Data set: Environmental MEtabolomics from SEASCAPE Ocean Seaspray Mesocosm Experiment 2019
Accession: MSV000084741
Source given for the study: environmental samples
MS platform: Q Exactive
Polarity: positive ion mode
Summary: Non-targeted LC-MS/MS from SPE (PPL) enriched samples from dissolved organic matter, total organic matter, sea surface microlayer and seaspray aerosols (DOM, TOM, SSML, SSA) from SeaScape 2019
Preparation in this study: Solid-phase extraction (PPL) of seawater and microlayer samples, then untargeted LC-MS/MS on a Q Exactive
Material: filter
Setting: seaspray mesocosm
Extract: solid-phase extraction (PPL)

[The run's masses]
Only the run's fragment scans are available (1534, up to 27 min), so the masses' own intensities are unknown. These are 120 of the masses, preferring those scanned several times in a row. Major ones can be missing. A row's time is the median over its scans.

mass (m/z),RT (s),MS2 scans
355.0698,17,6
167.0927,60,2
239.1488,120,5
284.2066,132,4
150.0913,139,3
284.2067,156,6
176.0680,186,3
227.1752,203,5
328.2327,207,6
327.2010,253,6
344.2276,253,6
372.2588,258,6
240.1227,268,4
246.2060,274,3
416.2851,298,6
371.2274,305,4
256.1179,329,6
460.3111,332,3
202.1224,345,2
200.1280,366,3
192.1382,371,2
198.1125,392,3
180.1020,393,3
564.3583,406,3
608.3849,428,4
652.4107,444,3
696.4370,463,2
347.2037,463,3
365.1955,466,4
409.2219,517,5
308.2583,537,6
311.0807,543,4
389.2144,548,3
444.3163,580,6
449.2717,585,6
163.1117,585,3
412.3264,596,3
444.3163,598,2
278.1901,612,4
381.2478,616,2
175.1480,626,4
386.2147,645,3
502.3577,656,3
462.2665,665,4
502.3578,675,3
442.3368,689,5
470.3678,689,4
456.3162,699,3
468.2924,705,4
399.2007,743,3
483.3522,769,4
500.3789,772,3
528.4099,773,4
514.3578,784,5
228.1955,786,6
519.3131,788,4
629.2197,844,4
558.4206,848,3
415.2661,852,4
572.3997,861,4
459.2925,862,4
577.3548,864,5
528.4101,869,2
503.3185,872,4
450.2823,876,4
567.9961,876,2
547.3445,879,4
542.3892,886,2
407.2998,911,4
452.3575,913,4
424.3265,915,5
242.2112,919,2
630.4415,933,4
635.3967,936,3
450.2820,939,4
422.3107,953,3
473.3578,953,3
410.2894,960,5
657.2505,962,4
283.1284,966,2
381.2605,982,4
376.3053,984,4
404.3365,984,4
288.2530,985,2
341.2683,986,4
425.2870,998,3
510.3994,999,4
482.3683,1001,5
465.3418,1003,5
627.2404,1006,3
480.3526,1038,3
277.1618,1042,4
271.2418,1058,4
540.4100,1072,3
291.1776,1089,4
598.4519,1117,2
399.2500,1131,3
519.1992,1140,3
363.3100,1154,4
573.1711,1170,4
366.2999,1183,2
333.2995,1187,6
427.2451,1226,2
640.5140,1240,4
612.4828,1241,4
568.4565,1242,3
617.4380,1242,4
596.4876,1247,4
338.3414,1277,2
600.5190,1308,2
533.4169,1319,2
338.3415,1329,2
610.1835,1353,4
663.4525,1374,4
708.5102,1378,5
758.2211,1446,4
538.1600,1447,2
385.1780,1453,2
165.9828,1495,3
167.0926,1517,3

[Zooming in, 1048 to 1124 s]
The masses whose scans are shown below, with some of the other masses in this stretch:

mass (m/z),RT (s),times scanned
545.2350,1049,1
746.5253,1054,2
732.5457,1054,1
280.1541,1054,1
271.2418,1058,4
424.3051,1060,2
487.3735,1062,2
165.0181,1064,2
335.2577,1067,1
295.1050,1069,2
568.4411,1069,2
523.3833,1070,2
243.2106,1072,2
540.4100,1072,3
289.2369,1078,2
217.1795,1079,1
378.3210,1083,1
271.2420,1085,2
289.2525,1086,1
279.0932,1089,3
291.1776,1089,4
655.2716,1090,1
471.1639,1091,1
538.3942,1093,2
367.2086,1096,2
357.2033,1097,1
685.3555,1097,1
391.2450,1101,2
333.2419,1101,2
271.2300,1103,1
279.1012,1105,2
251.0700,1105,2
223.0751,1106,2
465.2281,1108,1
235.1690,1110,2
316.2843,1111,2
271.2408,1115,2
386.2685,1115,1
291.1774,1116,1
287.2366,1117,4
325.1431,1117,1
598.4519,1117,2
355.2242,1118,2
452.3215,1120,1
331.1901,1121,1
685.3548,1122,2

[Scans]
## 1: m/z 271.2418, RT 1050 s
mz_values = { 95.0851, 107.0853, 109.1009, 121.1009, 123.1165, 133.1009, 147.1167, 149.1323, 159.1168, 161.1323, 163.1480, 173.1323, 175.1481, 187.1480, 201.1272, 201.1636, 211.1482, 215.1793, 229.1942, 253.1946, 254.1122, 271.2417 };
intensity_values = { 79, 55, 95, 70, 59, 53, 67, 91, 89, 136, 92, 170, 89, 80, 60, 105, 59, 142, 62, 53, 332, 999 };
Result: Ion formula C20H31+; adduct and structure open. Confidence 0.96.
Peak assignments: 271.2417 C20H31+ precursor | 229.1942 C17H25+ (loss of C3H6) | 215.1793 C16H23+ (loss of C4H8) | 201.1636 C15H21+ (loss of C5H10) | 187.1480 C14H19+ (loss of C6H12) | 175.1481 C13H19+ (loss of C7H12) | 173.1323 C13H17+ (loss of C7H14) | 163.1480 C12H19+ | 161.1323 C12H17+ | 159.1168 C12H15+ | 149.1323 C11H17+ | 147.1167 C11H15+ | 133.1009 C10H13+ | 123.1165 C9H15+ | 121.1009 C9H13+ | 109.1009 C8H13+ | 107.0853 C8H11+ | 95.0851 C7H11+

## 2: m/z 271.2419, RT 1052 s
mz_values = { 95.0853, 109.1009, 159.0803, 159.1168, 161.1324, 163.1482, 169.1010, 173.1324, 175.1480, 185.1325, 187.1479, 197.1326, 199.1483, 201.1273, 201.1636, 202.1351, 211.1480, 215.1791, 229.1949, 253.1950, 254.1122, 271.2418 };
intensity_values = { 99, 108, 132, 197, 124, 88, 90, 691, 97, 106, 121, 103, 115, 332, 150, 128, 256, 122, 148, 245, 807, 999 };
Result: Ion formula C20H31+; adduct and structure open. Confidence 0.96.
Peak assignments: 271.2418 C20H31+ precursor | 229.1949 C17H25+ (loss of C3H6) | 215.1791 C16H23+ (loss of C4H8) | 201.1636 C15H21+ (loss of C5H10) | 199.1483 C15H19+ (loss of C5H12) | 187.1479 C14H19+ (loss of C6H12) | 185.1325 C14H17+ (loss of C6H14) | 175.1480 C13H19+ (loss of C7H12) | 173.1324 C13H17+ (loss of C7H14) | 163.1482 C12H19+ | 161.1324 C12H17+ | 159.1168 C12H15+ | 109.1009 C8H13+ | 95.0853 C7H11+

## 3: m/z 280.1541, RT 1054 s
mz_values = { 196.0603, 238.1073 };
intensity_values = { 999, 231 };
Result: Ion formula C15H22NO4+; adduct and structure open. Confidence 0.99.
Peak assignments: 238.1073 C12H16NO4+ (loss of C3H6) | 196.0603 C9H10NO4+ (loss of C6H12)

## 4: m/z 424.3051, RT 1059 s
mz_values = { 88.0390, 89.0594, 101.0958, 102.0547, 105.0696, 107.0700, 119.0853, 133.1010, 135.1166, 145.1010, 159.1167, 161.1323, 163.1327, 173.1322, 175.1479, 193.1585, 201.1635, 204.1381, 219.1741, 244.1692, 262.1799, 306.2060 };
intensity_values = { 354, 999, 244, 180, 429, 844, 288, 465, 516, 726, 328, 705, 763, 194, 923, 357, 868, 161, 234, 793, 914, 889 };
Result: Ion formula C24H42NO5+; adduct and structure open. Confidence 0.98.
Peak assignments: 306.2060 C18H28NO3+ | 262.1799 C16H24NO2+ | 219.1741 C15H23O+ | 204.1381 C13H18NO+ | 201.1635 C15H21+ | 193.1585 C13H21O+ | 175.1479 C13H19+ | 173.1322 C13H17+ | 163.1327 C8H19O3+ | 161.1323 C12H17+ | 159.1167 C12H15+ | 145.1010 C11H13+ | 135.1166 C10H15+ | 133.1010 C10H13+ | 119.0853 C9H11+ | 107.0700 C4H11O3+ | 105.0696 C8H9+ | 102.0547 C4H8NO2+ | 101.0958 C6H13O+ | 88.0390 C3H6NO2+

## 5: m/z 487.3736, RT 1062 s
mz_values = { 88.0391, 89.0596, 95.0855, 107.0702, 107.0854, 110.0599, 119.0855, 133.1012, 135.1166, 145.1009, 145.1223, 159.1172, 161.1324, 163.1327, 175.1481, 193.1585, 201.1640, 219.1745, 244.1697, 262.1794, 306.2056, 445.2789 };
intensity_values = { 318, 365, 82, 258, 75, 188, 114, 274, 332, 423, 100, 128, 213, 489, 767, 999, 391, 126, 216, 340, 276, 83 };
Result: Ranked ion formulas (unconfirmed): C26H51N2O6+ 0.75. Under C26H51N2O6+: fragment formulas: 262.1794 C16H24NO2+, 244.1697 C16H22NO+, 219.1745 C15H23O+, 201.1640 C15H21+, 193.1585 C13H21O+, 175.1481 C13H19+, 163.1327 C8H19O3+, 161.1324 C12H17+, 159.1172 C12H15+, 145.1223 C8H17O2+, 145.1009 C11H13+, 135.1166 C10H15+, 133.1012 C10H13+, 119.0855 C9H11+, 110.0599 C6H8NO+, 107.0854 C8H11+, 107.0702 C4H11O3+, 95.0855 C7H11+, 88.0391 C3H6NO2+. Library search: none.

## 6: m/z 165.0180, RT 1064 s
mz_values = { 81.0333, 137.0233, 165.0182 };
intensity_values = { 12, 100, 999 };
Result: Ion formula C8H5O4+; adduct and structure open. Confidence 0.99.
Peak assignments: 165.0182 C8H5O4+ precursor | 137.0233 C7H5O3+ (loss of CO) | 81.0333 C5H5O+ (loss of C3O3)
Possible structures (probability): O=C1Oc2cccc(O)c2C1=O as [M+H]+ (in silico), p=6% | 6-hydroxy-1-benzofuran-2,3-dione, O=C1Oc2cc(O)ccc2C1=O as [M+H]+, p=6% | 2,5-dihydroxybicyclo[4.2.0]octa-1,3,5-triene-7,8-dione, O=c1c(=O)c2c(O)ccc(O)c12 as [M+H]+, p=6% | 2-formyl-4,6-dihydroxybenzoic acid, O=Cc1cc(O)cc(O)c1C(=O)O as [M+H-H2O]+, p=5% | other, p=77%

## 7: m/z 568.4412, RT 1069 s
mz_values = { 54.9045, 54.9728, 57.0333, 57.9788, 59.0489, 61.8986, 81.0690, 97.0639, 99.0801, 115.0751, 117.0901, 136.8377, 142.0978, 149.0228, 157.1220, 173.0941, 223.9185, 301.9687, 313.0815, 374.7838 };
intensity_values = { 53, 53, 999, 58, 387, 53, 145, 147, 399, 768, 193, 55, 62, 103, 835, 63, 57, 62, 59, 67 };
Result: Ion C29H62NO9+, likely [M+NH4]+ of C29H58O9; structure open. Confidence 0.86.
Peak assignments: 157.1220 C9H17O2+ | 149.0228 C8H5O3+ | 117.0901 C6H13O2+ | 115.0751 C6H11O2+ | 99.0801 C6H11O+ | 97.0639 C6H9O+ | 81.0690 C6H9+ | 59.0489 C3H7O+ | 57.0333 C3H5O+

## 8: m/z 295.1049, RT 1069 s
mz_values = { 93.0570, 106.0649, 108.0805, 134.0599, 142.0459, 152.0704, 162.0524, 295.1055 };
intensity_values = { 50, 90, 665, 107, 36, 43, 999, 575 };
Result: Ion C15H14F3N2O+, likely [M+H]+ of C15H13F3N2O; structure open. Confidence 1.00. Class: Benzene and substituted derivatives.
Peak assignments: 295.1055 C15H14F3N2O+ precursor | 162.0524 C7H7F3N+ | 134.0599 C8H8NO+ | 108.0805 C7H10N+ | 106.0649 C7H8N+
Possible structures for C15H13F3N2O [M+H]+ (probability): 1-(4-methylphenyl)-3-[3-(trifluoromethyl)phenyl]urea, Cc1ccc(NC(=O)Nc2cccc(C(F)(F)F)c2)cc1, p=48% | 1-(2-methylphenyl)-3-[3-(trifluoromethyl)phenyl]urea, Cc1ccccc1NC(=O)Nc1cccc(C(F)(F)F)c1, p=9% | other, p=43%

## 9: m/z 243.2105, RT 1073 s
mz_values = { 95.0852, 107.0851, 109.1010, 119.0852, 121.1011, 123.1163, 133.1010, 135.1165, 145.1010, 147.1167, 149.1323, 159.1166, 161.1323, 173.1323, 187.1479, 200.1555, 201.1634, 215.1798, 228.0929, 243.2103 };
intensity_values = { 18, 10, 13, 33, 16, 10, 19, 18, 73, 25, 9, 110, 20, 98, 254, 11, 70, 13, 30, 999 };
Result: Ion formula C18H27+; adduct and structure open. Confidence 1.00.
Peak assignments: 243.2103 C18H27+ precursor | 215.1798 C16H23+ (loss of C2H4) | 201.1634 C15H21+ (loss of C3H6) | 187.1479 C14H19+ (loss of C4H8) | 173.1323 C13H17+ (loss of C5H10) | 161.1323 C12H17+ (loss of C6H10) | 159.1166 C12H15+ (loss of C6H12) | 147.1167 C11H15+ (loss of C7H12) | 145.1010 C11H13+ (loss of C7H14) | 135.1165 C10H15+ | 133.1010 C10H13+ | 121.1011 C9H13+ | 119.0852 C9H11+ | 109.1010 C8H13+ | 107.0851 C8H11+ | 95.0852 C7H11+
Possible structures for C18H28O [M+H-H2O]+ (probability): CCC=CCC=CCC=CC=CC(O)CC=CCC (in silico), p=4% | CCC=CCC=CC=CC(O)CC=CCC=CCC (in silico), p=3% | CCC=CCC=CCC=CCC=CC=CC(O)CC (in silico), p=3% | other, p=90%

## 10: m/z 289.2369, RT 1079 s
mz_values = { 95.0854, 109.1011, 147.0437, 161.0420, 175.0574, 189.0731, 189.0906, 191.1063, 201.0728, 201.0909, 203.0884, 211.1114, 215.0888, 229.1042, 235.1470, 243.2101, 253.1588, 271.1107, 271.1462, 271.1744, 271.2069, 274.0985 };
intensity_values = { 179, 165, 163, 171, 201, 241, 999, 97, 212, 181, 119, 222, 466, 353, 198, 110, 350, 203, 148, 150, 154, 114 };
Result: Best ion formula, uncertain: C16H33O4+. This spectrum alone may not be enough to confirm it.

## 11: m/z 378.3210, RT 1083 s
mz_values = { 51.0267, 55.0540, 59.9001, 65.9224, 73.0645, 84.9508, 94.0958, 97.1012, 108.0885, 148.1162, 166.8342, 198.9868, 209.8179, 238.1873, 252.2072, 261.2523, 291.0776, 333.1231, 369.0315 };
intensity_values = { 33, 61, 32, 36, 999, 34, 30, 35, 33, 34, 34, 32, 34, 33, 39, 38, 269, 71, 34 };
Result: Best ion formula, uncertain: C20H44NO5+. A better scan would help confirm this. Confidence 0.70.
Peak assignments: 73.0645 C4H9O+ | 55.0540 C4H7+

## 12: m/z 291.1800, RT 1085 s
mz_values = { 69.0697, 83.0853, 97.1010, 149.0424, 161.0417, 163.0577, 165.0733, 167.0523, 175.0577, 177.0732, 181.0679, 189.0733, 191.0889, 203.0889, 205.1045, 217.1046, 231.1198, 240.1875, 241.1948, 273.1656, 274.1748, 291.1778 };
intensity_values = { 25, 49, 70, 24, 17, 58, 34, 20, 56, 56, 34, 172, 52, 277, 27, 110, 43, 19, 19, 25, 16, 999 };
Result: Small ions: 97.1010 C7H13+, 83.0853 C6H11+, 69.0697 C5H9+. Formula: undetermined. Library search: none.

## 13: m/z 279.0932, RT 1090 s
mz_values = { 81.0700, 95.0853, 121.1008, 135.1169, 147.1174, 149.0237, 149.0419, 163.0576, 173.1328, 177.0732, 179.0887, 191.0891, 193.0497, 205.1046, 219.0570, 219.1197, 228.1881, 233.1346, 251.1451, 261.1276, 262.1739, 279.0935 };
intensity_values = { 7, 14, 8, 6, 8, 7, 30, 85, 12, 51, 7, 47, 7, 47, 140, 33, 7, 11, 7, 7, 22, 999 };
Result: Best ion formula, uncertain: C18H16OP+. This spectrum alone may not be enough to confirm it.

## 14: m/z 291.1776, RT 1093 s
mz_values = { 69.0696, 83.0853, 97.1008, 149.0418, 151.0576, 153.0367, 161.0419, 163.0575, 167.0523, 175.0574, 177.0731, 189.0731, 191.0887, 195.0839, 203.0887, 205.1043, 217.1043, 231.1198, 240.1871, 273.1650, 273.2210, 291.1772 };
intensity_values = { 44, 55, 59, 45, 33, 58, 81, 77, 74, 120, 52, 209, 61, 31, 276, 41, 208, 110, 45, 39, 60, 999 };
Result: Best ion formula, uncertain: C18H27OS+. Confidence 0.82.
Peak assignments: 291.1772 C18H27OS+ precursor | 240.1871 C18H24+• | 231.1198 C15H19S+ (loss of C3H8O) | 217.1043 C14H17S+ (loss of C4H10O) | 205.1043 C13H17S+ (loss of C5H10O) | 203.0887 C13H15S+ (loss of C5H12O) | 195.0839 C11H15OS+ (loss of C7H12) | 191.0887 C12H15S+ | 189.0731 C12H13S+ | 177.0731 C11H13S+ | 175.0574 C11H11S+ | 167.0523 C9H11OS+ | 163.0575 C10H11S+ | 161.0419 C10H9S+ | 153.0367 C8H9OS+ | 151.0576 C9H11S+ | 149.0418 C9H9S+ | 97.1008 C7H13+ | 83.0853 C6H11+ | 69.0696 C5H9+

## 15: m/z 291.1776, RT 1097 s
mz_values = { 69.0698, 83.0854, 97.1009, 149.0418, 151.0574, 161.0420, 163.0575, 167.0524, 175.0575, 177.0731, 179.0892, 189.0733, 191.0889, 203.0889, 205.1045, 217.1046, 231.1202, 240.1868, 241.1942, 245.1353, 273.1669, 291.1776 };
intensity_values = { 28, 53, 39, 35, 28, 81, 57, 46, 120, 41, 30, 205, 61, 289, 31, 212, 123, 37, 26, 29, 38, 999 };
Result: Best ion formula, uncertain: C18H27OS+. Confidence 0.82.
Peak assignments: 291.1776 C18H27OS+ precursor | 273.1669 C18H25S+ (loss of H2O) | 245.1353 C16H21S+ (loss of C2H6O) | 241.1942 C18H25+ (loss of H2OS) | 240.1868 C18H24+• | 231.1202 C15H19S+ (loss of C3H8O) | 217.1046 C14H17S+ (loss of C4H10O) | 205.1045 C13H17S+ (loss of C5H10O) | 203.0889 C13H15S+ (loss of C5H12O) | 191.0889 C12H15S+ | 189.0733 C12H13S+ | 179.0892 C11H15S+ | 177.0731 C11H13S+ | 175.0575 C11H11S+ | 167.0524 C9H11OS+ | 163.0575 C10H11S+ | 161.0420 C10H9S+ | 151.0574 C9H11S+ | 149.0418 C9H9S+ | 97.1009 C7H13+ | 83.0854 C6H11+ | 69.0698 C5H9+

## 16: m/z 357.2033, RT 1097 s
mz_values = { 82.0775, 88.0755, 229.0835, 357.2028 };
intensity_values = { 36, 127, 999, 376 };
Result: Small ions: 88.0755 C4H10NO+. Formula: undetermined. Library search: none.

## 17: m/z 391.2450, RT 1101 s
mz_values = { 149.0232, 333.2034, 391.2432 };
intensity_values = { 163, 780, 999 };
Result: Ion C21H36NaO5+, likely [M+Na]+ of C21H36O5; structure open. Confidence 0.85.
Peak assignments: 391.2432 C21H36NaO5+ precursor | 333.2034 C18H30NaO4+ (loss of C3H6O) | 149.0232 C8H5O3+

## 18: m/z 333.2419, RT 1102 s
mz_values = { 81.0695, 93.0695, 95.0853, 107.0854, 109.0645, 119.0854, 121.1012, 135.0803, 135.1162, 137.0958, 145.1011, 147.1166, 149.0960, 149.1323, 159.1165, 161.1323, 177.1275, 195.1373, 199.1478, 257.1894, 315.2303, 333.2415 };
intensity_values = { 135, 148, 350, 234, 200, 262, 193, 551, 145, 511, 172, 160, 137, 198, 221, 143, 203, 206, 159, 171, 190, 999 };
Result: Ion formula C21H33O3+; adduct and structure open. Confidence 1.00.
Peak assignments: 333.2415 C21H33O3+ precursor | 315.2303 C21H31O2+ (loss of H2O) | 257.1894 C18H25O+ (loss of C3H8O2) | 199.1478 C15H19+ | 195.1373 C12H19O2+ | 177.1275 C12H17O+ | 161.1323 C12H17+ | 159.1165 C12H15+ | 149.1323 C11H17+ | 149.0960 C10H13O+ | 147.1166 C11H15+ | 145.1011 C11H13+ | 137.0958 C9H13O+ | 135.1162 C10H15+ | 135.0803 C9H11O+ | 121.1012 C9H13+ | 119.0854 C9H11+ | 109.0645 C7H9O+ | 107.0854 C8H11+ | 95.0853 C7H11+ | 93.0695 C7H9+ | 81.0695 C6H9+

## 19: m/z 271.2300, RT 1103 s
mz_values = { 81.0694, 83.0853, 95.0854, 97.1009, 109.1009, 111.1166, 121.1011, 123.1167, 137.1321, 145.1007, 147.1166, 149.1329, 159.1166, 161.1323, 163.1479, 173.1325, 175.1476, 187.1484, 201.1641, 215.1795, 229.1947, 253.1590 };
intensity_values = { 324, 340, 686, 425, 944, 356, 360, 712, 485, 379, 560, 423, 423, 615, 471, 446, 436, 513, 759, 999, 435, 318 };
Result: Formula: undetermined. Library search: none.

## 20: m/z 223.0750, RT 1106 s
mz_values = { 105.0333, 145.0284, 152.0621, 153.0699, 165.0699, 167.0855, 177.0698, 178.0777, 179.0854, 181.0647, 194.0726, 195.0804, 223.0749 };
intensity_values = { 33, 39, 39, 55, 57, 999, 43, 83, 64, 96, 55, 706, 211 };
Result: Ion formula C15H11O2+; adduct and structure open. Confidence 1.00.
Peak assignments: 223.0749 C15H11O2+ precursor | 195.0804 C14H11O+ (loss of CO) | 181.0647 C13H9O+ (loss of C2H2O) | 179.0854 C14H11+ (loss of CO2) | 177.0698 C14H9+ (loss of CH2O2) | 167.0855 C13H11+ (loss of C2O2) | 165.0699 C13H9+ (loss of C2H2O2) | 153.0699 C12H9+ (loss of C3H2O2)

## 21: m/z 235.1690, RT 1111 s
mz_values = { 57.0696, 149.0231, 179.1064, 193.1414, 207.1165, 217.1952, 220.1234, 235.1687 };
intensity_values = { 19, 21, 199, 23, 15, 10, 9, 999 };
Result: Likely 3,5-Ditert-butyl-4-hydroxybenzaldehyde, CC(C)(C)c1cc(C=O)cc(C(C)(C)C)c1O (C15H22O2, [M+H]+). Confidence 0.83.
Peak assignments: 235.1687 C15H23O2+ precursor | 179.1064 C11H15O2+ (loss of C4H8) | 57.0696 C4H9+
Possible structures for C15H22O2 [M+H]+ (probability): 3,5-Ditert-butyl-4-hydroxybenzaldehyde, CC(C)(C)c1cc(C=O)cc(C(C)(C)C)c1O, p=83% | 3,5-Di-tert-butylsalicylaldehyde, CC(C)(C)c1cc(C=O)c(O)c(C(C)(C)C)c1, p=6% | other, p=11%

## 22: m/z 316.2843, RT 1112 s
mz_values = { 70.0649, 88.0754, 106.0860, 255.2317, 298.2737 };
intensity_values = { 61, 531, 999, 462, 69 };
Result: Likely N,N-bis(2-hydroxyethyl)tetradecanamide, CCCCCCCCCCCCCC(=O)N(CCO)CCO or a close isomer (C18H37NO3, [M+H]+). Confidence 0.73. Class: Fatty Acyls.
Peak assignments: 298.2737 C18H36NO2+ (loss of H2O) | 255.2317 C16H31O2+ (loss of C2H7NO) | 106.0860 C4H12NO2+ | 88.0754 C4H10NO+ | 70.0649 C4H8N+

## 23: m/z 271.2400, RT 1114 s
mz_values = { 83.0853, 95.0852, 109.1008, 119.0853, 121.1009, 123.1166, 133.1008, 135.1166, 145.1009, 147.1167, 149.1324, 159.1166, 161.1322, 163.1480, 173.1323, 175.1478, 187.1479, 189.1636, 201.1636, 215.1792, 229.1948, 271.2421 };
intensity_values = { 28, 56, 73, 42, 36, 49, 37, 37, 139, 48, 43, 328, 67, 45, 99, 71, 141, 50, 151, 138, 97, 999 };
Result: Small ions: 173.1323 C13H17+, 163.1480 C12H19+, 161.1322 C12H17+, 159.1166 C12H15+, 149.1324 C11H17+, 147.1167 C11H15+, 145.1009 C11H13+, 135.1166 C10H15+, 133.1008 C10H13+, 123.1166 C9H15+, 121.1009 C9H13+, 119.0853 C9H11+, 109.1008 C8H13+, 95.0852 C7H11+, 83.0853 C6H11+. Formula: undetermined. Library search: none.

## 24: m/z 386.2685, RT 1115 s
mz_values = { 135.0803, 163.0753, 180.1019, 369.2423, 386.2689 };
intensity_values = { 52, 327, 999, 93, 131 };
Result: Best ion formula, uncertain: C24H36NO3+. Confidence 0.87.
Peak assignments: 386.2689 C24H36NO3+ precursor | 369.2423 C24H33O3+ (loss of NH3) | 180.1019 C10H14NO2+ | 163.0753 C10H11O2+ | 135.0803 C9H11O+

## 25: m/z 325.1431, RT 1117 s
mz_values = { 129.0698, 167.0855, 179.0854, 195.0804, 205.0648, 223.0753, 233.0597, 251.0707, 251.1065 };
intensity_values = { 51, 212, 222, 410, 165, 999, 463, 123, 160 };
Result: Ion formula C20H21O4+; adduct and structure open. Confidence 0.99.
Peak assignments: 251.1065 C17H15O2+ (loss of C3H6O2) | 251.0707 C16H11O3+ (loss of C4H10O) | 223.0753 C15H11O2+ | 205.0648 C15H9O+ | 195.0804 C14H11O+ | 179.0854 C14H11+ | 167.0855 C13H11+ | 129.0698 C10H9+

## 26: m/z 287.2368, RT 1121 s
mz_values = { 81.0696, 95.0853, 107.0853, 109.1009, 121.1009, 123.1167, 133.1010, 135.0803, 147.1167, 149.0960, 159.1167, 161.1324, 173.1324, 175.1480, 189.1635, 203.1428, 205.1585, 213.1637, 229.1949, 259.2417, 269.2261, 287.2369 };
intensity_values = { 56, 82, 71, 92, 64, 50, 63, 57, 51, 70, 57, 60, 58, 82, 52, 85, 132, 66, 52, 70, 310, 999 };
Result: Ion formula C20H31O+; adduct and structure open. Confidence 1.00.
Peak assignments: 287.2369 C20H31O+ precursor | 269.2261 C20H29+ (loss of H2O) | 259.2417 C19H31+ (loss of CO) | 229.1949 C17H25+ (loss of C3H6O) | 213.1637 C16H21+ (loss of C4H10O) | 205.1585 C14H21O+ (loss of C6H10) | 203.1428 C14H19O+ (loss of C6H12) | 189.1635 C14H21+ (loss of C6H10O) | 175.1480 C13H19+ | 173.1324 C13H17+ | 161.1324 C12H17+ | 159.1167 C12H15+ | 149.0960 C10H13O+ | 147.1167 C11H15+ | 135.0803 C9H11O+ | 133.1010 C10H13+ | 123.1167 C9H15+ | 121.1009 C9H13+ | 109.1009 C8H13+ | 107.0853 C8H11+ | 95.0853 C7H11+ | 81.0696 C6H9+

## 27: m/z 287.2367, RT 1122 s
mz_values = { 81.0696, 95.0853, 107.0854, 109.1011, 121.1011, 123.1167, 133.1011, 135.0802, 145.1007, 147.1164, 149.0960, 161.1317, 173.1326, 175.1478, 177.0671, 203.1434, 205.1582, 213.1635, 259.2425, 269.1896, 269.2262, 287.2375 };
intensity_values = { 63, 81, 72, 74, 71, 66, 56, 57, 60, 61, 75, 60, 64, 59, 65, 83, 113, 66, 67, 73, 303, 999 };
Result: Ion formula C20H31O+; adduct and structure open. Confidence 1.00.
Peak assignments: 287.2375 C20H31O+ precursor | 269.2262 C20H29+ (loss of H2O) | 259.2425 C19H31+ (loss of CO) | 213.1635 C16H21+ (loss of C4H10O) | 205.1582 C14H21O+ (loss of C6H10) | 203.1434 C14H19O+ (loss of C6H12) | 175.1478 C13H19+ | 173.1326 C13H17+ | 161.1317 C12H17+ | 149.0960 C10H13O+ | 147.1164 C11H15+ | 145.1007 C11H13+ | 135.0802 C9H11O+ | 133.1011 C10H13+ | 123.1167 C9H15+ | 121.1011 C9H13+ | 109.1011 C8H13+ | 107.0854 C8H11+ | 95.0853 C7H11+ | 81.0696 C6H9+

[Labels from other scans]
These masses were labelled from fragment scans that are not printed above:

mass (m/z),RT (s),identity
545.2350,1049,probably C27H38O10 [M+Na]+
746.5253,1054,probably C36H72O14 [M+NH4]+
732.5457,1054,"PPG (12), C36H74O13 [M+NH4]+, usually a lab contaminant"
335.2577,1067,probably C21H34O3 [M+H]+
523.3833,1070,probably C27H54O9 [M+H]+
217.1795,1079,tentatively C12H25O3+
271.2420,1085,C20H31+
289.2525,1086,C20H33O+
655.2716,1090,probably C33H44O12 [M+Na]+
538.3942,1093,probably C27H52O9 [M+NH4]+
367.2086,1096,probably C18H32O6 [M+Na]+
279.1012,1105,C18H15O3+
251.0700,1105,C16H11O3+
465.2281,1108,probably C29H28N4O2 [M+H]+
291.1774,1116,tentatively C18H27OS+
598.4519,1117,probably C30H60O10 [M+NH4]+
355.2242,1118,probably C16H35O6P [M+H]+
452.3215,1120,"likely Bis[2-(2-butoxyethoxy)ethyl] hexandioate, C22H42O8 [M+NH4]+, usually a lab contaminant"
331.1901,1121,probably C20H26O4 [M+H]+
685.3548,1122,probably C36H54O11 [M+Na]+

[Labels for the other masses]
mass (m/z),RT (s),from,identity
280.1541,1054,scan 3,C15H22NO4+
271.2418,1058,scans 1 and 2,C20H31+
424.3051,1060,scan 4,C24H42NO5+
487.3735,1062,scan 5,unknown
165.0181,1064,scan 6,C8H5O4+
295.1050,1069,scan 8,probably C15H13F3N2O [M+H]+
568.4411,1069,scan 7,probably C29H58O9 [M+NH4]+
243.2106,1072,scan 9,C18H27+
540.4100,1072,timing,probably [M+NH4]+ of the molecule that gives 523.3833 (C27H54O9)
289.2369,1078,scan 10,tentatively C16H33O4+
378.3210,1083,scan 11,tentatively C20H44NO5+
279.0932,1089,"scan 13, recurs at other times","tentatively C18H16OP+ (perhaps background, or a peak's tail)"
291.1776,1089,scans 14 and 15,tentatively C18H27OS+
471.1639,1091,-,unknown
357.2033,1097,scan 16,unknown
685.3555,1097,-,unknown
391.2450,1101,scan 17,probably C21H36O5 [M+Na]+
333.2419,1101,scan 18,C21H33O3+
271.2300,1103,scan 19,unknown
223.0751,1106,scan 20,C15H11O2+
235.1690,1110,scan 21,"likely 3,5-Ditert-butyl-4-hydroxybenzaldehyde, C15H22O2 [M+H]+, usually a lab contaminant"
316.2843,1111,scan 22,"likely N,N-bis(2-hydroxyethyl)tetradecanamide or an isomer, C18H37NO3 [M+H]+, usually a lab contaminant"
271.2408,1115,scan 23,unknown
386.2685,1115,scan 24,tentatively C24H36NO3+
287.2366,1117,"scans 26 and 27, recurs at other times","C20H31O+ (perhaps background, or a peak's tail)"
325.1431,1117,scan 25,C20H21O4+

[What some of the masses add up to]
- At 1070 s, 2 masses probably come from one molecule, C27H54O9: 523.3833 [M+H]+ and 540.4100 [M+NH4]+.